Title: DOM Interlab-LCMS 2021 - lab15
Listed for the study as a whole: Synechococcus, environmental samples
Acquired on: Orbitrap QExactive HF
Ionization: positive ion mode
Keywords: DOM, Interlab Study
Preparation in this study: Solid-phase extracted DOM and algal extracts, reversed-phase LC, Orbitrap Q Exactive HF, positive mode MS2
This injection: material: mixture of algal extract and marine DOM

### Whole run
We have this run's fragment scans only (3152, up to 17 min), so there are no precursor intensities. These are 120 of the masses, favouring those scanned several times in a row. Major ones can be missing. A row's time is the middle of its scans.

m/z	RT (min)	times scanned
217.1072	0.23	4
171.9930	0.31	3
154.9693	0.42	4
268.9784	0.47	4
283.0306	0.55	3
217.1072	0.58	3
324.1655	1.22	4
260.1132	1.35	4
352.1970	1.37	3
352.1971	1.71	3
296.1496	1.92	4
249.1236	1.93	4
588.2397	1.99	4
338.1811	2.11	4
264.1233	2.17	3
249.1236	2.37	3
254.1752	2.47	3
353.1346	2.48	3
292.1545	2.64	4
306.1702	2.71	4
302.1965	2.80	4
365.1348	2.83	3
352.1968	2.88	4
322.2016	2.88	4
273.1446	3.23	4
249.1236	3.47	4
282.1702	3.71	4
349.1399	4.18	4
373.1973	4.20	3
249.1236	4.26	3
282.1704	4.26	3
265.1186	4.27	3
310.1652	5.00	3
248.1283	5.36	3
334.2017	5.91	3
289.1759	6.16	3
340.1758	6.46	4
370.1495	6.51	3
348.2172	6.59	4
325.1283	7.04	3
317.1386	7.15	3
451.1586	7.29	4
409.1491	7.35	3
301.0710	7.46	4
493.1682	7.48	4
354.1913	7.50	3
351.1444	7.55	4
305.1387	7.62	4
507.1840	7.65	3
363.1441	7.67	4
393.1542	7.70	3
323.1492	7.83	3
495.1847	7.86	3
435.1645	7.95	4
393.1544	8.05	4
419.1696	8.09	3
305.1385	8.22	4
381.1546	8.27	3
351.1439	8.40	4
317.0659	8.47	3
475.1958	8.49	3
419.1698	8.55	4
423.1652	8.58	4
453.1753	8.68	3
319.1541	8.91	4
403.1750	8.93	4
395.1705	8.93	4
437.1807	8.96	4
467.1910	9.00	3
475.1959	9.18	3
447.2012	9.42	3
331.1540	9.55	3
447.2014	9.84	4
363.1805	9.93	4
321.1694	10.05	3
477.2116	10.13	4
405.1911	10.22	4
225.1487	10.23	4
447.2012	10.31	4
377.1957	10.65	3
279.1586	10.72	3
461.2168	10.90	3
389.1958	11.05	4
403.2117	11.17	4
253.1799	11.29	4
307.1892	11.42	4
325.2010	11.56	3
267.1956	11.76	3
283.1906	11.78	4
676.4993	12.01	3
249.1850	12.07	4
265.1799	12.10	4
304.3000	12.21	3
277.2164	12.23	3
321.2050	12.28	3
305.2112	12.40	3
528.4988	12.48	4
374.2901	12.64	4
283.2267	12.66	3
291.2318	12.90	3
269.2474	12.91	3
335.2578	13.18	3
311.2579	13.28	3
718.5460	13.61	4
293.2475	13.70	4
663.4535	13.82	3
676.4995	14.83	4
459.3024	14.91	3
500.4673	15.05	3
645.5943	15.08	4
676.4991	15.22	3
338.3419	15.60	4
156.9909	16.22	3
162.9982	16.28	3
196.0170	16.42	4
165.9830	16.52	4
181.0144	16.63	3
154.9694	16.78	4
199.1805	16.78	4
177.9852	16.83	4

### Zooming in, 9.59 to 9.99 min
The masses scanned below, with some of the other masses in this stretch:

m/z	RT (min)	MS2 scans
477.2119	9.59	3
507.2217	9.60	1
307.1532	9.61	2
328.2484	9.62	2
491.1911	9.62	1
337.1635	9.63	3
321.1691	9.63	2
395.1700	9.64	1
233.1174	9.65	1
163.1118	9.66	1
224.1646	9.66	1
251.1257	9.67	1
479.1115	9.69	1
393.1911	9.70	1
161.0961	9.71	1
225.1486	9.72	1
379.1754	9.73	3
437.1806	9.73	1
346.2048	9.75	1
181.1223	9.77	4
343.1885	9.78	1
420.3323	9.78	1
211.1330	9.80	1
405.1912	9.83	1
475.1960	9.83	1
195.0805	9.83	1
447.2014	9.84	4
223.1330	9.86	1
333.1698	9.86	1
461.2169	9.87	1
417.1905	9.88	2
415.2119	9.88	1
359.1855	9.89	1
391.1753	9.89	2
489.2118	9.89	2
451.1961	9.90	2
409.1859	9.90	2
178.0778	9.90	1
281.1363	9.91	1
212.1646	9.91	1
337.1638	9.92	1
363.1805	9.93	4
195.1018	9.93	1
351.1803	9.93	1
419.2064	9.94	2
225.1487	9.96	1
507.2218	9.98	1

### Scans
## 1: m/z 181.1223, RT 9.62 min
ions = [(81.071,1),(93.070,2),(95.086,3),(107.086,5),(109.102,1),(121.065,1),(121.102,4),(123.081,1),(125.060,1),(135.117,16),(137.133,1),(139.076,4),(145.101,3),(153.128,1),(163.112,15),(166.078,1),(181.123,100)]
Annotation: Dihydroactinidiolide, C11H16O2, [M+H]+, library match (level 2). SMILES CC1(C)CCCC2(C)OC(=O)C=C12.
Peak formulas, by exact mass:
81.071 C6H9+
93.070 C7H9+ (loss of C4H8O2)
95.086 C7H11+ (loss of C4H6O2)
107.086 C8H11+ (loss of C3H6O2)
109.102 C8H13+ (loss of C3H4O2)
121.102 C9H13+ (loss of C2H4O2)
123.081 C8H11O+ (loss of C3H6O)
125.060 C7H9O2+ (loss of C4H8)
135.117 C10H15+ (loss of CH2O2)
137.133 C10H17+ (loss of CO2)
139.076 C8H11O2+ (loss of C3H6)
145.101 C11H13+ (loss of 2 H2O)
153.128 C10H17O+ (loss of CO)
163.112 C11H15O+ (loss of H2O)
181.123 C11H17O2+ (precursor)

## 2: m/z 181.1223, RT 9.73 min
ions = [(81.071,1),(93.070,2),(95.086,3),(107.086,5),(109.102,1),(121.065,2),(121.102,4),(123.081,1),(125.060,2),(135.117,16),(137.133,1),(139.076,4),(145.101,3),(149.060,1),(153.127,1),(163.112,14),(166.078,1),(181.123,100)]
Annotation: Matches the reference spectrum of Dihydroactinidiolide. Formula C11H16O2, ion [M+H]+, structure CC1(C)CCCC2(C)OC(=O)C=C12.
Peak formulas, by exact mass:
81.071 C6H9+
93.070 C7H9+ (loss of C4H8O2)
95.086 C7H11+ (loss of C4H6O2)
107.086 C8H11+ (loss of C3H6O2)
109.102 C8H13+ (loss of C3H4O2)
121.102 C9H13+ (loss of C2H4O2)
123.081 C8H11O+ (loss of C3H6O)
125.060 C7H9O2+ (loss of C4H8)
135.117 C10H15+ (loss of CH2O2)
137.133 C10H17+ (loss of CO2)
139.076 C8H11O2+ (loss of C3H6)
145.101 C11H13+ (loss of 2 H2O)
153.127 C10H17O+ (loss of CO)
163.112 C11H15O+ (loss of H2O)
181.123 C11H17O2+ (precursor)

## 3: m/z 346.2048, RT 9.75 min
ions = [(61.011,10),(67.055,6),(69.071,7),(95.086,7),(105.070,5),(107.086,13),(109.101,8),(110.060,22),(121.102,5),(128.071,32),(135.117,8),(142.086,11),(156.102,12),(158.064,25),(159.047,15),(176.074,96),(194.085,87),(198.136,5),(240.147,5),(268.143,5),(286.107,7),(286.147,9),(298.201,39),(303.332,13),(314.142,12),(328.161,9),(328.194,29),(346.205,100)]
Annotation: Precursor loses CH4S to 298.201. Low-mass fragments fit 156.102 C8H14NO2+, 142.086 C7H12NO2+, 135.117 C10H15+, 128.071 C6H10NO2+, 121.102 C9H13+, 110.060 C6H8NO+, 109.101 C8H13+, 107.086 C8H11+, 105.070 C8H9+, 95.086 C7H11+. Formula: undetermined. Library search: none.

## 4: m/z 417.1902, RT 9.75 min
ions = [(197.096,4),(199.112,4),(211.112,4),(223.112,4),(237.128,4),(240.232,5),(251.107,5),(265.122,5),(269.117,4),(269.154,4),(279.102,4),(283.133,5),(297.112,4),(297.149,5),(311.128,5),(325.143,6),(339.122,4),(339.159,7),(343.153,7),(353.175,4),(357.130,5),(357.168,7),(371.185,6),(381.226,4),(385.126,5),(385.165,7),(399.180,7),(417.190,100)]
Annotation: C23H29O7+; most likely C23H28O7 as [M+H]+. No structure assigned. (p = 0.81).
Peak formulas, by exact mass:
197.096 C14H13O+
199.112 C14H15O+
211.112 C15H15O+
223.112 C16H15O+
237.128 C17H17O+
251.107 C17H15O2+
265.122 C18H17O2+
269.117 C17H17O3+
269.154 C18H21O2+
283.133 C18H19O3+
297.112 C18H17O4+
297.149 C19H21O3+
311.128 C19H19O4+
353.175 C22H25O4+ (loss of CH2O2 + H2O)
385.165 C22H25O6+ (loss of CH4O)
417.190 C23H29O7+ (precursor)

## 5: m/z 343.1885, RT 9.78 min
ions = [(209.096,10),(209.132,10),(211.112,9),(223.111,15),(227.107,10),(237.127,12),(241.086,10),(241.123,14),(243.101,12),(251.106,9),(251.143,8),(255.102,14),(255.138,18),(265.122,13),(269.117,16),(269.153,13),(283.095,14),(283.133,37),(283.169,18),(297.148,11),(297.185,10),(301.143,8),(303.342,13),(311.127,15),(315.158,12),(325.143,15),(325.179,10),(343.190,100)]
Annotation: Probably not a sample metabolite as such: calcium adduct ion, CaC13H32N2O4Na+. (p = 0.64)

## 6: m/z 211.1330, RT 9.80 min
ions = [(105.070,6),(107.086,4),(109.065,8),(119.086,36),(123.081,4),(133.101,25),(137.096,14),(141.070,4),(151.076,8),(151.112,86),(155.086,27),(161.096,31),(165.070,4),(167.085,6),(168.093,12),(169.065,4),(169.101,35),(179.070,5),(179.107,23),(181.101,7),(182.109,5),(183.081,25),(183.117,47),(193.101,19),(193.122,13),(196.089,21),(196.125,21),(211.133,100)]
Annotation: C12H19O3+; most likely C12H18O3 as [M+H]+. No structure assigned. This scan alone may not settle the call. (p = 0.73).
Peak formulas, by exact mass:
105.070 C8H9+
107.086 C8H11+
109.065 C7H9O+
119.086 C9H11+ (loss of C3H8O3)
123.081 C8H11O+ (loss of C4H8O2)
133.101 C10H13+ (loss of C2H6O3)
137.096 C9H13O+ (loss of C3H6O2)
141.070 C11H9+
151.076 C9H11O2+ (loss of C3H8O)
151.112 C10H15O+ (loss of C2H4O2)
161.096 C11H13O+
179.107 C11H15O2+ (loss of CH4O)
193.122 C12H17O2+ (loss of H2O)
211.133 C12H19O3+ (precursor)

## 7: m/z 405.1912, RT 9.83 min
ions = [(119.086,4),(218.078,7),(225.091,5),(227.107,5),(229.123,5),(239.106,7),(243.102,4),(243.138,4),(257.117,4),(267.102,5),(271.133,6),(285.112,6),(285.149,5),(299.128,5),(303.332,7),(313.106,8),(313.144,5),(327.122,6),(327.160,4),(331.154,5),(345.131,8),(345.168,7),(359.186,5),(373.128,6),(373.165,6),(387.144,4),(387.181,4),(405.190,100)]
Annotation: C22H29O7+; most likely C22H28O7 as [M+H]+. No structure assigned. (p = 0.86).
Peak formulas, by exact mass:
119.086 C9H11+
225.091 C15H13O2+
227.107 C15H15O2+
229.123 C15H17O2+
243.102 C15H15O3+
243.138 C16H19O2+
257.117 C16H17O3+
271.133 C17H19O3+
285.112 C17H17O4+
285.149 C18H21O3+
299.128 C18H19O4+
313.144 C19H21O4+ (loss of C3H8O3)
327.160 C20H23O4+ (loss of C2H6O3)
359.186 C21H27O5+ (loss of CH2O2)
373.165 C21H25O6+ (loss of CH4O)
387.181 C22H27O6+ (loss of H2O)
405.190 C22H29O7+ (precursor)

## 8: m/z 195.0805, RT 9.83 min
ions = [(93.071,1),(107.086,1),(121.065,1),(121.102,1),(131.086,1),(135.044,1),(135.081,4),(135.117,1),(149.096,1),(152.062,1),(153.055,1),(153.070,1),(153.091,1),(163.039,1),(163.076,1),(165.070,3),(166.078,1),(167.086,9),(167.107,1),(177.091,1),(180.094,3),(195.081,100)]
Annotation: C14H11O+; most likely C14H10O as [M+H]+. No structure assigned. (p = 0.81).
Possible structures for C14H12O2 [M+H-H2O]+ (probability):
benzoin, O=C(c1ccccc1)C(O)c1ccccc1: 0.17
Felbinac, O=C(O)Cc1ccc(-c2ccccc2)cc1: 0.10
Diphenylacetic acid, O=C(O)C(c1ccccc1)c1ccccc1: 0.04
not listed: 0.69
Peak formulas, by exact mass:
152.062 C12H8+•
153.070 C12H9+ (loss of C2H2O)
165.070 C13H9+ (loss of CH2O)
167.086 C13H11+ (loss of CO)
195.081 C14H11O+ (precursor)

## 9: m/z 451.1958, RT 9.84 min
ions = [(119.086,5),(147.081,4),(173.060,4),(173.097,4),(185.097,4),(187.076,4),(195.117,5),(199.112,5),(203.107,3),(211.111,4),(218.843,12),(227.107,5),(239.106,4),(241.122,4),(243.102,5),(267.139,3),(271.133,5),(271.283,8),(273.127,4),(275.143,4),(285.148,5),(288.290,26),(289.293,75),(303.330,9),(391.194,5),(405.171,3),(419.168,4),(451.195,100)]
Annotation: Low-mass fragments fit 147.081 C10H11O+, 119.086 C9H11+. Formula: undetermined. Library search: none.

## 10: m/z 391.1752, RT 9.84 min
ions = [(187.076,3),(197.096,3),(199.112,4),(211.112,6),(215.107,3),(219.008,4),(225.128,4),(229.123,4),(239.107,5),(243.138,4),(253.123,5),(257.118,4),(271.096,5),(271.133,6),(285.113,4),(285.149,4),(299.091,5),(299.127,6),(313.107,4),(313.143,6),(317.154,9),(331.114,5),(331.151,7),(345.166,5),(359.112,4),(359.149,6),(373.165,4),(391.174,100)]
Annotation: C21H27O7+; most likely C21H26O7 as [M+H]+. No structure assigned. (p = 0.84).
Peak formulas, by exact mass:
187.076 C12H11O2+
197.096 C14H13O+
199.112 C14H15O+
211.112 C15H15O+
215.107 C14H15O2+
225.128 C16H17O+
229.123 C15H17O2+
239.107 C16H15O2+
243.138 C16H19O2+
253.123 C17H17O2+
257.118 C16H17O3+
271.096 C16H15O4+
271.133 C17H19O3+
285.113 C17H17O4+
285.149 C18H21O3+
313.107 C18H17O5+
359.149 C20H23O6+ (loss of CH4O)
373.165 C21H25O6+ (loss of H2O)
391.174 C21H27O7+ (precursor)

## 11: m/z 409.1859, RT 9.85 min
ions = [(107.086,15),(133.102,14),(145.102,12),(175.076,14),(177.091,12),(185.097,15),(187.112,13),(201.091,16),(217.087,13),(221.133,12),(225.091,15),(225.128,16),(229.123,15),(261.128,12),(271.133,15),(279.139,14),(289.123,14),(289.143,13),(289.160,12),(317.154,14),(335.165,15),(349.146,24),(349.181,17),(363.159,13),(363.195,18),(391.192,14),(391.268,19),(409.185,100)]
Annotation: Tentative composition C21H29O8+. (p = 0.54).
Peak formulas, by exact mass:
107.086 C8H11+
133.102 C10H13+
145.102 C11H13+
175.076 C11H11O2+
177.091 C11H13O2+
185.097 C13H13O+
187.112 C13H15O+
201.091 C13H13O2+
217.087 C13H13O3+
221.133 C17H17+
225.128 C16H17O+
229.123 C15H17O2+
261.128 C19H17O+
271.133 C17H19O3+
279.139 C19H19O2+
289.123 C20H17O2+
289.143 C17H21O4+
409.185 C21H29O8+ (precursor)

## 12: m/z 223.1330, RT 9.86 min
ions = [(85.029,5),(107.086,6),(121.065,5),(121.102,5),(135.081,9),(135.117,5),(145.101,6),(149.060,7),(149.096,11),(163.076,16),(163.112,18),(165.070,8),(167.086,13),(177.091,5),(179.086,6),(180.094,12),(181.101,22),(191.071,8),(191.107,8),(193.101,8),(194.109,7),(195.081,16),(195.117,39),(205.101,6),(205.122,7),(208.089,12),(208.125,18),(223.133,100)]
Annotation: C13H19O3+; most likely C13H18O3 as [M+H]+. No structure assigned.

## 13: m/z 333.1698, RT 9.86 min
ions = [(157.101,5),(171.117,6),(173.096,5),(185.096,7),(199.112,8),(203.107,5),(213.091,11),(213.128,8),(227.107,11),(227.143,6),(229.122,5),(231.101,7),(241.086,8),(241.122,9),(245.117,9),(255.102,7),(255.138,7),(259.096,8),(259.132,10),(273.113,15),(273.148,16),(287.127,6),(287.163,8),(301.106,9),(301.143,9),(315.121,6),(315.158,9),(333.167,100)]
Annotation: Precursor loses C6H10O5 to 171.117. Low-mass fragments fit 157.101 C12H13+. Formula: undetermined. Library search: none.

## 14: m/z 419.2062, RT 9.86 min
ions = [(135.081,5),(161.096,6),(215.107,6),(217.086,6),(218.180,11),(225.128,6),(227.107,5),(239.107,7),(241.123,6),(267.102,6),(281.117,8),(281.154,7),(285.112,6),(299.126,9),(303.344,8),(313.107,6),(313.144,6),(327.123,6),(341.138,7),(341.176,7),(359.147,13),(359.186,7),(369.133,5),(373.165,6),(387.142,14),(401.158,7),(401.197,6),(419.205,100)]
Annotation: Tentative composition C23H31O7+. (p = 0.87).
Peak formulas, by exact mass:
135.081 C9H11O+
161.096 C11H13O+
215.107 C14H15O2+
217.086 C13H13O3+
225.128 C16H17O+
227.107 C15H15O2+
239.107 C16H15O2+
241.123 C16H17O2+
281.154 C19H21O2+
285.112 C17H17O4+
313.144 C19H21O4+
341.138 C20H21O5+
341.176 C21H25O4+ (loss of C2H6O3)
359.186 C21H27O5+ (loss of C2H4O2)
373.165 C21H25O6+ (loss of C2H6O)
401.197 C23H29O6+ (loss of H2O)
419.205 C23H31O7+ (precursor)

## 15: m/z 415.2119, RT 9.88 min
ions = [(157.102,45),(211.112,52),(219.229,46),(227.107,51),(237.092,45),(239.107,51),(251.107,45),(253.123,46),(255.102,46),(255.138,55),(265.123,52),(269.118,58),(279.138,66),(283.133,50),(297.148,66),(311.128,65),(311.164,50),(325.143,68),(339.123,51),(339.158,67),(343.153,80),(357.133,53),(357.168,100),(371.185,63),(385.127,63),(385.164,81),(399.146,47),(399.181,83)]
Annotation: C24H31O6+; most likely C24H30O6 as [M+H]+. No structure assigned. (p = 0.79).
Possible structures for C24H30O6 [M+H]+ (probability):
CC1(C)OC2CC3C4CCC5=CC(=O)C=CC5(C)C45OC5CC3(C)C2(C(=O)CO)O1: 0.38
not listed: 0.62
Peak formulas, by exact mass:
157.102 C12H13+
211.112 C15H15O+
227.107 C15H15O2+
237.092 C16H13O2+
239.107 C16H15O2+
251.107 C17H15O2+
253.123 C17H17O2+
255.102 C16H15O3+
255.138 C17H19O2+
265.123 C18H17O2+
269.118 C17H17O3+
279.138 C19H19O2+
283.133 C18H19O3+
311.128 C19H19O4+
311.164 C20H23O3+
399.181 C23H27O6+ (loss of CH4)

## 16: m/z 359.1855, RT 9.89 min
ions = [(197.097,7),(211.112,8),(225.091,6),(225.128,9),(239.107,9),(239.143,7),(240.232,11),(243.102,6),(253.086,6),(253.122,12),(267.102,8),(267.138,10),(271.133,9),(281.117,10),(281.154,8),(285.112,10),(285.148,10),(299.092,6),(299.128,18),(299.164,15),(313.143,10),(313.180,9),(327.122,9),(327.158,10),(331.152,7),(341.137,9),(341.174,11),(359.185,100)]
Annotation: C21H27O5+; most likely C21H26O5 as [M+H]+. No structure assigned. (p = 0.71).
Peak formulas, by exact mass:
197.097 C14H13O+
211.112 C15H15O+
225.091 C15H13O2+
225.128 C16H17O+
239.107 C16H15O2+
239.143 C17H19O+
243.102 C15H15O3+
253.122 C17H17O2+
267.138 C18H19O2+ (loss of C3H8O3)
271.133 C17H19O3+ (loss of C4H8O2)
281.117 C18H17O3+
281.154 C19H21O2+ (loss of C2H6O3)
299.128 C18H19O4+ (loss of C3H8O)
359.185 C21H27O5+ (precursor)

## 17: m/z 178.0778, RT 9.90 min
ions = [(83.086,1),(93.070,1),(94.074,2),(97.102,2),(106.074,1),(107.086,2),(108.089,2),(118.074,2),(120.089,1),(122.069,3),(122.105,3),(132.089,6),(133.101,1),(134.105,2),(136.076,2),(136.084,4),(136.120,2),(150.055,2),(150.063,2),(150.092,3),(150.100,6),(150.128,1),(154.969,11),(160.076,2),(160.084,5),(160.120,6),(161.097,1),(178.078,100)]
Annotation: Formula: undetermined. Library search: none.

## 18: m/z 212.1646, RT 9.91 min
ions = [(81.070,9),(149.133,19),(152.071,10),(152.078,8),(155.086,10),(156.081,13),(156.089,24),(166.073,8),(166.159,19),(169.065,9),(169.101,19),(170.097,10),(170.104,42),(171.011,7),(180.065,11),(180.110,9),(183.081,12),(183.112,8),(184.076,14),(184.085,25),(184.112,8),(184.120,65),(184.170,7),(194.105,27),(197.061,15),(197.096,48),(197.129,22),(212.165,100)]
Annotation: Tentative composition C12H22NO2+.

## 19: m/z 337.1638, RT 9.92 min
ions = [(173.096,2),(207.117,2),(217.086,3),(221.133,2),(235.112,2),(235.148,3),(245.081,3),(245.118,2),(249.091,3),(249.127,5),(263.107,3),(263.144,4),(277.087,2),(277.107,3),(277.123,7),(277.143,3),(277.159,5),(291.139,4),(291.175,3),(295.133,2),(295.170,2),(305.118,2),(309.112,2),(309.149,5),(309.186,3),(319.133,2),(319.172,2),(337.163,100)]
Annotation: Precursor loses C2H4O2 to 277.143. Formula: undetermined. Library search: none.

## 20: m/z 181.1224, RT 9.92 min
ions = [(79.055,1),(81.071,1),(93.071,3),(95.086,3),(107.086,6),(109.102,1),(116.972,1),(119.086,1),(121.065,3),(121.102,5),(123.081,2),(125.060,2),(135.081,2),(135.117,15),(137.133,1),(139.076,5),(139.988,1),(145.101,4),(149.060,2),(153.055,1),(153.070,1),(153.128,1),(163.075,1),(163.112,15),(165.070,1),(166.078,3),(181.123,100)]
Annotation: Likely Dihydroactinidiolide, CC1(C)CCCC2(C)OC(=O)C=C12 (C11H16O2, [M+H]+). (p = 0.83).
Possible structures for C11H16O2 [M+H]+ (probability):
Dihydroactinidiolide, CC1(C)CCCC2(C)OC(=O)C=C12: 0.83
not listed: 0.17
Peak formulas, by exact mass:
79.055 C6H7+
81.071 C6H9+
93.071 C7H9+ (loss of C4H8O2)
95.086 C7H11+ (loss of C4H6O2)
107.086 C8H11+ (loss of C3H6O2)
109.102 C8H13+ (loss of C3H4O2)
119.086 C9H11+ (loss of C2H6O2)
121.065 C8H9O+ (loss of C3H8O)
121.102 C9H13+ (loss of C2H4O2)
123.081 C8H11O+ (loss of C3H6O)
125.060 C7H9O2+ (loss of C4H8)
135.081 C9H11O+ (loss of C2H6O)
135.117 C10H15+ (loss of CH2O2)
137.133 C10H17+ (loss of CO2)
139.076 C8H11O2+ (loss of C3H6)
145.101 C11H13+ (loss of 2 H2O)
153.128 C10H17O+ (loss of CO)
163.112 C11H15O+ (loss of H2O)
181.123 C11H17O2+ (precursor)

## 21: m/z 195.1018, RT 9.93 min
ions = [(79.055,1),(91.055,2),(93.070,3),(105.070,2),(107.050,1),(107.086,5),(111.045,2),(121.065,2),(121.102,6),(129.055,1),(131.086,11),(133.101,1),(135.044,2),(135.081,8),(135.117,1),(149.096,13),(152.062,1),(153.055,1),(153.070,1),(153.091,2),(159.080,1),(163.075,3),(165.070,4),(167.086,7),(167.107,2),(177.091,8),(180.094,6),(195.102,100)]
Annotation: Composition C11H15O3+; not identified further. (p = 1.00).
Peak formulas, by exact mass:
79.055 C6H7+
91.055 C7H7+
93.070 C7H9+
105.070 C8H9+ (loss of C3H6O3)
107.050 C7H7O+ (loss of C4H8O2)
107.086 C8H11+ (loss of C3H4O3)
111.045 C6H7O2+ (loss of C5H8O)
121.065 C8H9O+ (loss of C3H6O2)
121.102 C9H13+ (loss of C2H2O3)
129.055 C6H9O3+ (loss of C5H6)
131.086 C10H11+ (loss of CH2O2 + H2O)
133.101 C10H13+ (loss of CH2O3)
135.044 C8H7O2+ (loss of C3H8O)
135.081 C9H11O+ (loss of C2H4O2)
149.096 C10H13O+ (loss of CH2O2)
153.055 C8H9O3+ (loss of C3H6)
153.091 C9H13O2+ (loss of C2H2O)
159.080 C11H11O+ (loss of 2 H2O)
163.075 C10H11O2+ (loss of CH4O)
167.107 C10H15O2+ (loss of CO)
177.091 C11H13O2+ (loss of H2O)
195.102 C11H15O3+ (precursor)

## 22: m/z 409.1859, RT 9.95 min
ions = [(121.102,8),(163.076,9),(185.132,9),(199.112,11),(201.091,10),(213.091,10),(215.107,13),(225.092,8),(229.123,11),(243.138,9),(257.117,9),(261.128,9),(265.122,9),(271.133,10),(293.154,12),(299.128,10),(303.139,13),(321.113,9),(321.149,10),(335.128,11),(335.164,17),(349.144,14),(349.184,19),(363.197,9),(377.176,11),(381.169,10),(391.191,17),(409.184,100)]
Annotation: Composition C21H29O8+; not identified further. This ion alone may not settle the call. (p = 0.96).
Peak formulas, by exact mass:
121.102 C9H13+
163.076 C10H11O2+
185.132 C14H17+
199.112 C14H15O+
201.091 C13H13O2+
213.091 C14H13O2+
215.107 C14H15O2+
229.123 C15H17O2+
243.138 C16H19O2+
257.117 C16H17O3+
261.128 C19H17O+
265.122 C18H17O2+
271.133 C17H19O3+
293.154 C20H21O2+
299.128 C18H19O4+
321.113 C20H17O4+
409.184 C21H29O8+ (precursor)

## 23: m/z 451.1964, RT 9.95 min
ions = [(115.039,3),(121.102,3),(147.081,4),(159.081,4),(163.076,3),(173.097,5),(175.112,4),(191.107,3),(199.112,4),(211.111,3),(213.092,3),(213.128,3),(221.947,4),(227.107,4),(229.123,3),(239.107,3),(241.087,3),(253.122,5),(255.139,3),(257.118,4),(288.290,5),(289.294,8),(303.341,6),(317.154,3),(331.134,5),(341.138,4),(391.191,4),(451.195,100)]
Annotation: Tentative composition C23H31O9+. (p = 0.54).
Peak formulas, by exact mass:
115.039 C5H7O3+
121.102 C9H13+
147.081 C10H11O+
159.081 C11H11O+
163.076 C10H11O2+
173.097 C12H13O+
175.112 C12H15O+
191.107 C12H15O2+
199.112 C14H15O+
211.111 C15H15O+
213.092 C14H13O2+
213.128 C15H17O+
227.107 C15H15O2+
229.123 C15H17O2+
239.107 C16H15O2+
241.087 C15H13O3+
253.122 C17H17O2+
255.139 C17H19O2+
257.118 C16H17O3+
317.154 C22H21O2+
331.134 C22H19O3+
341.138 C20H21O5+
451.195 C23H31O9+ (precursor)

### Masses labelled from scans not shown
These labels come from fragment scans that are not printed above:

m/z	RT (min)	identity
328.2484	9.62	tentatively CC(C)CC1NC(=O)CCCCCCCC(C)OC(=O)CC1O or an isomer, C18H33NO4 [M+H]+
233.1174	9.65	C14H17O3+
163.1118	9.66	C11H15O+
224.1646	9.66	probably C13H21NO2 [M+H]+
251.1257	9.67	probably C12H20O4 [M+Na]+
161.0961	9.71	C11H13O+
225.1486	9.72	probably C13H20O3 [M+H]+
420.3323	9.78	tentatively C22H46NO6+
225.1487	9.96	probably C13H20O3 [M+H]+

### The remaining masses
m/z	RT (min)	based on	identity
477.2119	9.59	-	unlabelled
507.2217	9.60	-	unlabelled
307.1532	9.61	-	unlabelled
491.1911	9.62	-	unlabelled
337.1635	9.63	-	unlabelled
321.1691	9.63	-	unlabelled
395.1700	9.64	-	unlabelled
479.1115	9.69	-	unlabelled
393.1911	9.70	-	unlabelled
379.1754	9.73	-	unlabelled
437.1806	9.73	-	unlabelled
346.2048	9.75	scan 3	unlabelled
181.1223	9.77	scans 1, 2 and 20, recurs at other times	putatively Dihydroactinidiolide, C11H16O2 [M+H]+ (perhaps background, or a peak's tail)
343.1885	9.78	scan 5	probably a calcium adduct ion
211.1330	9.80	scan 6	probably C12H18O3 [M+H]+
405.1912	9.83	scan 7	probably C22H28O7 [M+H]+
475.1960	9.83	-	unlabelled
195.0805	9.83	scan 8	probably C14H10O [M+H]+
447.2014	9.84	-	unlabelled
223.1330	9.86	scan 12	probably C13H18O3 [M+H]+
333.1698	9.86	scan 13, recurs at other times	unlabelled (perhaps background, or a peak's tail)
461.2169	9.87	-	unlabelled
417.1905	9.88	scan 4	probably C23H28O7 [M+H]+
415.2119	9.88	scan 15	probably C24H30O6 [M+H]+
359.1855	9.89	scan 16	probably C21H26O5 [M+H]+
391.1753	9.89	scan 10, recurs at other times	probably C21H26O7 [M+H]+ (perhaps background, or a peak's tail)
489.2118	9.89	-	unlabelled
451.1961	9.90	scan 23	tentatively C23H31O9+
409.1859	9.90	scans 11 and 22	tentatively C21H29O8+
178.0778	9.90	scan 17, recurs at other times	unlabelled (perhaps background, or a peak's tail)
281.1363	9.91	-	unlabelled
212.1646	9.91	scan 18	tentatively C12H22NO2+
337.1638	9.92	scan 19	unlabelled
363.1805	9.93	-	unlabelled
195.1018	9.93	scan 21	C11H15O3+
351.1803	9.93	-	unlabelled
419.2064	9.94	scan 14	tentatively C23H31O7+
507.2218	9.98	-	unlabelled